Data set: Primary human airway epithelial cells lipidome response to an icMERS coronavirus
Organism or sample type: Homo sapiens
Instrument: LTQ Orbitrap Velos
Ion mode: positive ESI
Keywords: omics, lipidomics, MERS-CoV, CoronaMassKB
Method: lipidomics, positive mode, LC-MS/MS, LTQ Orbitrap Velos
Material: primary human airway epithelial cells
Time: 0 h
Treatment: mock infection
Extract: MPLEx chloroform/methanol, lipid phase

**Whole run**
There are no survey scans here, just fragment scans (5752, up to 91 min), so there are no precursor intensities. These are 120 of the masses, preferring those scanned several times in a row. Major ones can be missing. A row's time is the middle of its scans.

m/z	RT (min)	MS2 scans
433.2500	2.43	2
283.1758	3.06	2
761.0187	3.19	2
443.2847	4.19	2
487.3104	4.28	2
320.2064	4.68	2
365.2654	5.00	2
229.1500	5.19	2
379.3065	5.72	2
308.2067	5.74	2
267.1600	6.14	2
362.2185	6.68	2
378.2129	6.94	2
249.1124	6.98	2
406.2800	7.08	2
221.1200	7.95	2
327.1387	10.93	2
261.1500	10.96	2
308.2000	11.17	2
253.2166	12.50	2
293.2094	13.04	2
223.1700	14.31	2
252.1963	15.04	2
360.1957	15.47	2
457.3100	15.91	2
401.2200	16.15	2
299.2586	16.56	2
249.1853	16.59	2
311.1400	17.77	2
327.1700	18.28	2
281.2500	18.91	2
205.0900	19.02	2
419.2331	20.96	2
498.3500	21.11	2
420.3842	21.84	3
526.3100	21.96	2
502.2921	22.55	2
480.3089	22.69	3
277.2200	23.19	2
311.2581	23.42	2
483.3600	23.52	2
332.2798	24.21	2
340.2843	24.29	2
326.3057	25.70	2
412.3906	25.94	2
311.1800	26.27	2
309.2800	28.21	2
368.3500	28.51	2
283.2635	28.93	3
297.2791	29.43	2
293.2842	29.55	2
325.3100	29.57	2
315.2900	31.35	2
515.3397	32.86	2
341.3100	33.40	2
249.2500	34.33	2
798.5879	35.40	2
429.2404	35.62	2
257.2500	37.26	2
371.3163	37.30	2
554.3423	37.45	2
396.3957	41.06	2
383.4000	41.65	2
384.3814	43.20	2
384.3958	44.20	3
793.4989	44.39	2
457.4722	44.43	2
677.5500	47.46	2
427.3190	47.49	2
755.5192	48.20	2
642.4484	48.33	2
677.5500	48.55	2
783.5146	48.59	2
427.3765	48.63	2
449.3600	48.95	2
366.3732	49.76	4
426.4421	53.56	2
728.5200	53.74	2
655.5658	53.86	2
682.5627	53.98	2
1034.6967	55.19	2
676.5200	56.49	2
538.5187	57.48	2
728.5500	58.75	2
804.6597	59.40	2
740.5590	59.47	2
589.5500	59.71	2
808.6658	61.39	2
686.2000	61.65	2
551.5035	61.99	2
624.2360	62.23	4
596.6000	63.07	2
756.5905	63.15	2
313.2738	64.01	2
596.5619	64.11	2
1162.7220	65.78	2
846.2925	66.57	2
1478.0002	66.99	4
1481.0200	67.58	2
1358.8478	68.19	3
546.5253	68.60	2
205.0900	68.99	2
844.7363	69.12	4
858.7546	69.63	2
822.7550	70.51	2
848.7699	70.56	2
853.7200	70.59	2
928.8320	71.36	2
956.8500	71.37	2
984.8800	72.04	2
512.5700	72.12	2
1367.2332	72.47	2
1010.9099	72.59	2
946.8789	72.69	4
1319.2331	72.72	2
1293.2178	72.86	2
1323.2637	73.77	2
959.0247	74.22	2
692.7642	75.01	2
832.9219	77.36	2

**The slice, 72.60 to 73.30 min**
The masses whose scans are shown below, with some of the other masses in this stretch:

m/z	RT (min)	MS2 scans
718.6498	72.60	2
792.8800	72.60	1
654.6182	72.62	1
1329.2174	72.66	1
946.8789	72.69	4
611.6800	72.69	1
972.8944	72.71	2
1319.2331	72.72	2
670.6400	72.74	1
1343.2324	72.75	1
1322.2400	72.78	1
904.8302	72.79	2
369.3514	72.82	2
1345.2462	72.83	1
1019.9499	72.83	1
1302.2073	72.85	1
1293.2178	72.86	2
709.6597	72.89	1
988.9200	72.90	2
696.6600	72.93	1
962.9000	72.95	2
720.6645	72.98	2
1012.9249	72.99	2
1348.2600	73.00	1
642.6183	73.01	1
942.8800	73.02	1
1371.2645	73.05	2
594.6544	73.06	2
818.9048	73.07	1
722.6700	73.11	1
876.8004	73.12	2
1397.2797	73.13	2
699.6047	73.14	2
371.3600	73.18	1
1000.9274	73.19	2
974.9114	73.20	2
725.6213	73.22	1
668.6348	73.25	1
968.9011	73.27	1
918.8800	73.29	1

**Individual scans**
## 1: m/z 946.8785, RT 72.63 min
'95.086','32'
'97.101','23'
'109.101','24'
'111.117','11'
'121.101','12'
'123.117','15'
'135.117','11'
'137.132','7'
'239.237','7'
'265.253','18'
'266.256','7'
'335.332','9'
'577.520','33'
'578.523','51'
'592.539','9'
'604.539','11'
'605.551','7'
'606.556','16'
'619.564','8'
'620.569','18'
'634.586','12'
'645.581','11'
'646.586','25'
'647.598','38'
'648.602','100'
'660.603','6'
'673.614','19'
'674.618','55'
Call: Level 3: TG 57:2 | C60H112O6 | [M+NH4]+.
Fragment ions: 95.086 C7H11+ | 97.101 C7H13+ | 109.101 C8H13+ | 111.117 C8H15+ | 121.101 C9H13+ | 123.117 C9H15+ | 135.117 C10H15+ | 137.132 C10H17+ | 239.237 C16H31O+ | 265.253 C18H33O+ | 335.332 C23H43O+ | 577.520 C37H69O4+ | 605.551 C39H73O4+ | 619.564 C40H75O4+ | 645.581 C42H77O4+ | 647.598 C42H79O4+ | 673.614 C44H81O4+

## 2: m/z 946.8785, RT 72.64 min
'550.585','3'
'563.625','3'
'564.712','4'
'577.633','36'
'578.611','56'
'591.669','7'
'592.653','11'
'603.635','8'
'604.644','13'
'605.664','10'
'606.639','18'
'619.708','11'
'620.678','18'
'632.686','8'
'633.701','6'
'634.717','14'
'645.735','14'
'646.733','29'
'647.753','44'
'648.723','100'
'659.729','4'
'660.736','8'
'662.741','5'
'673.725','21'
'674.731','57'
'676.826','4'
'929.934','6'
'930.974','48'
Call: Ion formula probably C60H116NO6+.

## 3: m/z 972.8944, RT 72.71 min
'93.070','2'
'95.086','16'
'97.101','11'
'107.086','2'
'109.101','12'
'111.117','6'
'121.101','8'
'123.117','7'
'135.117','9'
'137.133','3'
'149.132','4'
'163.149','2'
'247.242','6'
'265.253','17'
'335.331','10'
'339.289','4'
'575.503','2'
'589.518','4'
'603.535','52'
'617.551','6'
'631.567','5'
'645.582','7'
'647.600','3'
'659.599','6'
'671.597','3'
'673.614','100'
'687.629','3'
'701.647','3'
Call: triacylglycerol; TG 59:3; C62H114O6; [M+NH4]+.
Fragment ions: 95.086 C7H11+ | 97.101 C7H13+ | 109.101 C8H13+ | 111.117 C8H15+ | 121.101 C9H13+ | 123.117 C9H15+ | 135.117 C10H15+ | 149.132 C11H17+ | 247.242 C18H31+ | 265.253 C18H33O+ | 335.331 C23H43O+ | 603.535 C39H71O4+ | 617.551 C40H73O4+ | 631.567 C41H75O4+ | 645.582 C42H77O4+ | 659.599 C43H79O4+ | 673.614 C44H81O4+

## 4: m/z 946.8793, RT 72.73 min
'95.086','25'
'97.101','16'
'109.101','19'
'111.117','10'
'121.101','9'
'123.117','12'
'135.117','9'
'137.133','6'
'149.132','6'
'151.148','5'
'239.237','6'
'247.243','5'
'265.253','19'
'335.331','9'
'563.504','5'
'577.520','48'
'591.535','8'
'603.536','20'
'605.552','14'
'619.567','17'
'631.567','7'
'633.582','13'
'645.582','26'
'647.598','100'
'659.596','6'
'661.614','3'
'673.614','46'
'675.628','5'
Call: [M+NH4]+ of TG 57:2, C60H112O6 (rule-based lipid annotation).
Fragment ions: 95.086 C7H11+ | 97.101 C7H13+ | 109.101 C8H13+ | 111.117 C8H15+ | 121.101 C9H13+ | 123.117 C9H15+ | 135.117 C10H15+ | 137.133 C10H17+ | 149.132 C11H17+ | 151.148 C11H19+ | 239.237 C16H31O+ | 247.243 C18H31+ | 265.253 C18H33O+ | 335.331 C23H43O+ | 563.504 C36H67O4+ | 577.520 C37H69O4+ | 591.535 C38H71O4+ | 603.536 C39H71O4+ | 605.552 C39H73O4+ | 619.567 C40H75O4+ | 631.567 C41H75O4+ | 633.582 C41H77O4+ | 645.582 C42H77O4+ | 647.598 C42H79O4+ | 659.596 C43H79O4+ | 673.614 C44H81O4+ | 675.628 C44H83O4+

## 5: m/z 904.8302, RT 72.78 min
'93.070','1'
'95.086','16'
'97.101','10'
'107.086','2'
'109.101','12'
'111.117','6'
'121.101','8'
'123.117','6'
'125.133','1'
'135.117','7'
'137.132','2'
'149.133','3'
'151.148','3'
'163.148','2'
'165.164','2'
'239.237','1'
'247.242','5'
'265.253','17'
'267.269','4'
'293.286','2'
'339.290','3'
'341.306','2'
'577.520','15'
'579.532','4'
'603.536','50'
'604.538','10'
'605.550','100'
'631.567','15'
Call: triacylglycerol; TG 54:2; C57H106O6; [M+NH4]+.
Fragment ions: 95.086 C7H11+ | 97.101 C7H13+ | 109.101 C8H13+ | 111.117 C8H15+ | 121.101 C9H13+ | 123.117 C9H15+ | 135.117 C10H15+ | 247.242 C18H31+ | 265.253 C18H33O+ | 577.520 C37H69O4+ | 603.536 C39H71O4+ | 605.550 C39H73O4+ | 631.567 C41H75O4+

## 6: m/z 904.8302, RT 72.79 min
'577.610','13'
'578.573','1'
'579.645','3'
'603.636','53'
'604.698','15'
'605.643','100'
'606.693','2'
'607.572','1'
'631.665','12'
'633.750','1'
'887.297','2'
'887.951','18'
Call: Ion formula C57H110NO6+; adduct and structure open. This scan alone may not settle the call.

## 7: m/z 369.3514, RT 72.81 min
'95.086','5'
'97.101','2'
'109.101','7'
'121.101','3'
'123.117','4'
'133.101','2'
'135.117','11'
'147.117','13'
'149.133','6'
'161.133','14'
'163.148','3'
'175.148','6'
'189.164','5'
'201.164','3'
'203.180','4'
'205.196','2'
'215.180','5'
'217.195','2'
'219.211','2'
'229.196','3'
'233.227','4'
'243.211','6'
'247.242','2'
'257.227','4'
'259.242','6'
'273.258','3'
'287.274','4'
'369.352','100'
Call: Ion formula C27H45+; adduct and structure open. Confidence 1.00. Class: Steroids and steroid derivatives.
Fragment ions: 95.086 C7H11+ | 97.101 C7H13+ | 109.101 C8H13+ | 121.101 C9H13+ | 123.117 C9H15+ | 133.101 C10H13+ | 135.117 C10H15+ | 147.117 C11H15+ | 149.133 C11H17+ | 161.133 C12H17+ | 163.148 C12H19+ | 175.148 C13H19+ (C14H26 lost) | 189.164 C14H21+ (C13H24 lost) | 201.164 C15H21+ (C12H24 lost) | 203.180 C15H23+ (C12H22 lost) | 205.196 C15H25+ (C12H20 lost) | 215.180 C16H23+ (C11H22 lost) | 217.195 C16H25+ (C11H20 lost) | 219.211 C16H27+ (C11H18 lost) | 229.196 C17H25+ (C10H20 lost) | 233.227 C17H29+ (C10H16 lost) | 243.211 C18H27+ (C9H18 lost) | 247.242 C18H31+ (C9H14 lost) | 257.227 C19H29+ (C8H16 lost) | 259.242 C19H31+ (C8H14 lost) | 273.258 C20H33+ (C7H12 lost) | 287.274 C21H35+ (C6H10 lost) | 369.352 C27H45+ precursor

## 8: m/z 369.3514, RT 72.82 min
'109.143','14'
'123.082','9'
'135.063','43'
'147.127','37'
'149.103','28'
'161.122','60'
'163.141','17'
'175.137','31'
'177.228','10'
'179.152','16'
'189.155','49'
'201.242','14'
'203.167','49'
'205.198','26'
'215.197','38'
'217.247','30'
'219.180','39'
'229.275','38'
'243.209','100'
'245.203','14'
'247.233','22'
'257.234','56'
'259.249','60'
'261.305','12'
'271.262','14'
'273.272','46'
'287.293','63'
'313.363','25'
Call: Ion formula C27H45+; adduct and structure open. This scan alone may not settle the call. Much of the strong signal is not assigned to this ion.

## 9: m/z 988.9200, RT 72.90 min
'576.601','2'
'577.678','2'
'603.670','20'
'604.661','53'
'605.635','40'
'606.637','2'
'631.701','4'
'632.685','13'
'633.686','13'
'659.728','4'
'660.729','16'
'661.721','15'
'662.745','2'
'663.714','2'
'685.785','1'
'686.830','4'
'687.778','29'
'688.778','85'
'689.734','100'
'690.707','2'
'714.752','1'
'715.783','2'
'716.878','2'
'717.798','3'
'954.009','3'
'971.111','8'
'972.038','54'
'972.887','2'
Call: Ion formula C63H120NO6+; adduct and structure open. What was isolated is the M+2 isotope of that ion.

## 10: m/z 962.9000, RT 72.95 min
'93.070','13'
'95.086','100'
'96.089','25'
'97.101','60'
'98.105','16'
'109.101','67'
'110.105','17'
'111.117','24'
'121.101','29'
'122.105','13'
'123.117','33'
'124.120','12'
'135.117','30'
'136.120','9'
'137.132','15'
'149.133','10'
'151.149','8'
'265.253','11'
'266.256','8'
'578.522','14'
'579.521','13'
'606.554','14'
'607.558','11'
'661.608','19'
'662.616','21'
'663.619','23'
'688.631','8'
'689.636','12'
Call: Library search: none. Formula: undetermined. Low-mass fragments fit 151.149 C11H19+, 149.133 C11H17+, 137.132 C10H17+, 135.117 C10H15+, 123.117 C9H15+, 121.101 C9H13+, 111.117 C8H15+, 109.101 C8H13+, 97.101 C7H13+, 95.086 C7H11+, 93.070 C7H9+.

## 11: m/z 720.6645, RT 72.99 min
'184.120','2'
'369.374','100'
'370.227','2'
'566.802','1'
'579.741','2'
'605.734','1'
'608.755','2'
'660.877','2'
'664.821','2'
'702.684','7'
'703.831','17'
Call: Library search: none. Formula candidates: C49H86NO2+, score 0.20.

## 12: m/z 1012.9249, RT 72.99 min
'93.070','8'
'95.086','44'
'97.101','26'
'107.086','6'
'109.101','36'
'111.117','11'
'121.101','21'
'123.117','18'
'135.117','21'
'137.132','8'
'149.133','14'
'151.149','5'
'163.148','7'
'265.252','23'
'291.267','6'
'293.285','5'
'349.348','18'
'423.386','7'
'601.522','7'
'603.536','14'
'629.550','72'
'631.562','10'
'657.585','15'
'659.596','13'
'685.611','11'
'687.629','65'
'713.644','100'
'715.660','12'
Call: Level 3: TG 62:4 | C65H118O6 | [M+NH4]+.
Fragment ions: 93.070 C7H9+ | 95.086 C7H11+ | 97.101 C7H13+ | 107.086 C8H11+ | 109.101 C8H13+ | 111.117 C8H15+ | 121.101 C9H13+ | 123.117 C9H15+ | 135.117 C10H15+ | 137.132 C10H17+ | 149.133 C11H17+ | 151.149 C11H19+ | 163.148 C12H19+ | 265.252 C18H33O+ | 291.267 C20H35O+ | 293.285 C20H37O+ | 349.348 C24H45O+ | 423.386 C27H51O3+ | 601.522 C39H69O4+ | 603.536 C39H71O4+ | 629.550 C41H73O4+ | 657.585 C43H77O4+ | 659.596 C43H79O4+ | 685.611 C45H81O4+ | 687.629 C45H83O4+ | 713.644 C47H85O4+ | 715.660 C47H87O4+

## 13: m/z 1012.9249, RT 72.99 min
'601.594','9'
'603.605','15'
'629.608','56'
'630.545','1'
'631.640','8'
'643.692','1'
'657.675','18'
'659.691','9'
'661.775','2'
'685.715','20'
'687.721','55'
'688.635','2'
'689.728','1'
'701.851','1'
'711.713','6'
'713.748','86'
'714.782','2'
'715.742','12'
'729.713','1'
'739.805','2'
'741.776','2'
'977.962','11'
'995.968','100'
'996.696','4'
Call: Ion formula probably C65H122NO6+.

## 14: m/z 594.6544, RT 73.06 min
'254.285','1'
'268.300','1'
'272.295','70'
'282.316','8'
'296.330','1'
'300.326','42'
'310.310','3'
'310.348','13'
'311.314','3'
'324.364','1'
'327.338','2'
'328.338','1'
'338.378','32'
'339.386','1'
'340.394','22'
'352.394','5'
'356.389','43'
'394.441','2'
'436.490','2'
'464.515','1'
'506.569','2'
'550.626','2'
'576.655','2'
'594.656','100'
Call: Ion formula C40H84NO+; adduct and structure open. Confidence 0.97.
Fragment ions: 272.295 C17H38NO+ | 282.316 C19H40N+ | 300.326 C19H42NO+ | 310.348 C21H44N+ | 338.378 C23H48N+ | 340.394 C23H50N+ | 352.394 C24H50N+ | 356.389 C23H50NO+ | 594.656 C40H84NO+ precursor

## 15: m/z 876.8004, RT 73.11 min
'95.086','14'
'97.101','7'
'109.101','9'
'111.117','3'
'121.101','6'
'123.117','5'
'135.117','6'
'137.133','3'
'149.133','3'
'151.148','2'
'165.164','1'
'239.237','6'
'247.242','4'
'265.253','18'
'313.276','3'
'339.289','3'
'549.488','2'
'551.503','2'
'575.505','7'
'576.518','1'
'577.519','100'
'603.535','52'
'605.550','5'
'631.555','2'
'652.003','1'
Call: [M+NH4]+ of TG 52:2, C55H102O6 (rule-based lipid annotation).
Fragment ions: 95.086 C7H11+ | 97.101 C7H13+ | 109.101 C8H13+ | 121.101 C9H13+ | 123.117 C9H15+ | 135.117 C10H15+ | 239.237 C16H31O+ | 247.242 C18H31+ | 265.253 C18H33O+ | 575.505 C37H67O4+ | 577.519 C37H69O4+ | 603.535 C39H71O4+ | 605.550 C39H73O4+

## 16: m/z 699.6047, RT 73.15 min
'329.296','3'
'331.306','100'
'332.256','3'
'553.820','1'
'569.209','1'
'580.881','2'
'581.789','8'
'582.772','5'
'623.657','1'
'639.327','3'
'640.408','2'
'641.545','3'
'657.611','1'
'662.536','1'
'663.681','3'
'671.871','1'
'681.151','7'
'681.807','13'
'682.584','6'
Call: Ion formula C47H80NaO2+; adduct and structure open. This scan alone may not settle the call. Much of the strong signal is not assigned to this ion.

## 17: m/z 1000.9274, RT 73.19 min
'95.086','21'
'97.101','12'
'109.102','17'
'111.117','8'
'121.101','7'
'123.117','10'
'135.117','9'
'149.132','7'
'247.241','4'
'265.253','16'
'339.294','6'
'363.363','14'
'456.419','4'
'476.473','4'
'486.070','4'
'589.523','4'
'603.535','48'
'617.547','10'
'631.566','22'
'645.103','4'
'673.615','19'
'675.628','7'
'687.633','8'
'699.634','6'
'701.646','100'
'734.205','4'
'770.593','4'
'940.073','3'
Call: Level 3: TG 61:3 | C64H118O6 | [M+NH4]+. Sum composition; the individual chains are not resolved.
Fragment ions: 95.086 C7H11+ | 97.101 C7H13+ | 109.102 C8H13+ | 111.117 C8H15+ | 121.101 C9H13+ | 123.117 C9H15+ | 135.117 C10H15+ | 149.132 C11H17+ | 265.253 C18H33O+ | 363.363 C25H47O+ | 589.523 C38H69O4+ | 603.535 C39H71O4+ | 631.566 C41H75O4+ | 673.615 C44H81O4+ | 675.628 C44H83O4+ | 687.633 C45H83O4+ | 699.634 C46H83O4+ | 701.646 C46H85O4+

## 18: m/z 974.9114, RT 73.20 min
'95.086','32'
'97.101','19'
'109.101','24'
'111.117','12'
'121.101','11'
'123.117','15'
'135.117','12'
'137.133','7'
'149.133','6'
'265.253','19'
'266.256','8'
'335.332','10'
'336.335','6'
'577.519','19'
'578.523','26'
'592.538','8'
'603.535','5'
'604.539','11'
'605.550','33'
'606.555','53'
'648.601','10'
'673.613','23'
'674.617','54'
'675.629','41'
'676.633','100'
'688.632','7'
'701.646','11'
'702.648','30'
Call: [M+NH4]+ of TG 59:2, C62H116O6 (rule-based lipid annotation). Only the total of carbons and double bonds is known.
Fragment ions: 95.086 C7H11+ | 97.101 C7H13+ | 109.101 C8H13+ | 111.117 C8H15+ | 121.101 C9H13+ | 123.117 C9H15+ | 135.117 C10H15+ | 137.133 C10H17+ | 149.133 C11H17+ | 265.253 C18H33O+ | 335.332 C23H43O+ | 577.519 C37H69O4+ | 603.535 C39H71O4+ | 605.550 C39H73O4+ | 673.613 C44H81O4+ | 675.629 C44H83O4+ | 701.646 C46H85O4+

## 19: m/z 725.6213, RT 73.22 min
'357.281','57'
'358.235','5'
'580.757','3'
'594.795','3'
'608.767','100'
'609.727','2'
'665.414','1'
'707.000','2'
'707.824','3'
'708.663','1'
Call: Ion formula C49H82NaO2+; adduct and structure open. This scan alone may not settle the call. Much of the strong signal is not assigned to this ion.

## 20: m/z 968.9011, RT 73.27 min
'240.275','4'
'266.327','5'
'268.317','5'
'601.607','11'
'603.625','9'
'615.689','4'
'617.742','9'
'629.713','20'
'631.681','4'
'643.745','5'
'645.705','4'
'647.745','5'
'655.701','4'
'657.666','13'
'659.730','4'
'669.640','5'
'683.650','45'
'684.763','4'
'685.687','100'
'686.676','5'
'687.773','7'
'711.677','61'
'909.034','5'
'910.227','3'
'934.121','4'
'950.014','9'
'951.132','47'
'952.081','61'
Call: Ion formula probably C63H118NO5+.

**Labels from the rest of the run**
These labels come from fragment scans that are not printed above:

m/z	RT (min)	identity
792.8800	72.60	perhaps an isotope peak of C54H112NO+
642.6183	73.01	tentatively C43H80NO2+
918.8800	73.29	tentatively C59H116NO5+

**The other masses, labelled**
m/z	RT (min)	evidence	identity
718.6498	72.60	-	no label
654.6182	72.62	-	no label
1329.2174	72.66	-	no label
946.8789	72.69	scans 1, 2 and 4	TG 57:2, C60H112O6 [M+NH4]+
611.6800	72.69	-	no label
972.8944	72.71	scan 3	TG 59:3, C62H114O6 [M+NH4]+
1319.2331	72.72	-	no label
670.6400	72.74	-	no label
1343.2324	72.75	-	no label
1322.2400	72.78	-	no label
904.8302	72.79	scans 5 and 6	TG 54:2, C57H106O6 [M+NH4]+
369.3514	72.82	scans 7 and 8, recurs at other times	C27H45+ (perhaps background, or a peak's tail)
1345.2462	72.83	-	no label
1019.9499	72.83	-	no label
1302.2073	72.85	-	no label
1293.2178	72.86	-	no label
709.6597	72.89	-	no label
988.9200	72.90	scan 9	perhaps an isotope peak of C63H120NO6+
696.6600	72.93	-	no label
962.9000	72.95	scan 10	no label
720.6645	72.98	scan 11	no label
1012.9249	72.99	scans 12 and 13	TG 62:4, C65H118O6 [M+NH4]+
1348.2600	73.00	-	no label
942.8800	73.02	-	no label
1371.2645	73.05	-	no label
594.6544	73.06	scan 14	C40H84NO+
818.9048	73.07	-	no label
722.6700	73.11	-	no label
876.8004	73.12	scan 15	TG 52:2, C55H102O6 [M+NH4]+
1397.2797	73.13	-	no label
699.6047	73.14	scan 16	probably C47H80NaO2+ (the spectrum may be mixed)
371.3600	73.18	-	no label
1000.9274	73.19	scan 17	TG 61:3, C64H118O6 [M+NH4]+
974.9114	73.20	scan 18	TG 59:2, C62H116O6 [M+NH4]+
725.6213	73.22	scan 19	probably C49H82NaO2+ (the spectrum may be mixed)
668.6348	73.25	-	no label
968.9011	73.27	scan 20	tentatively C63H118NO5+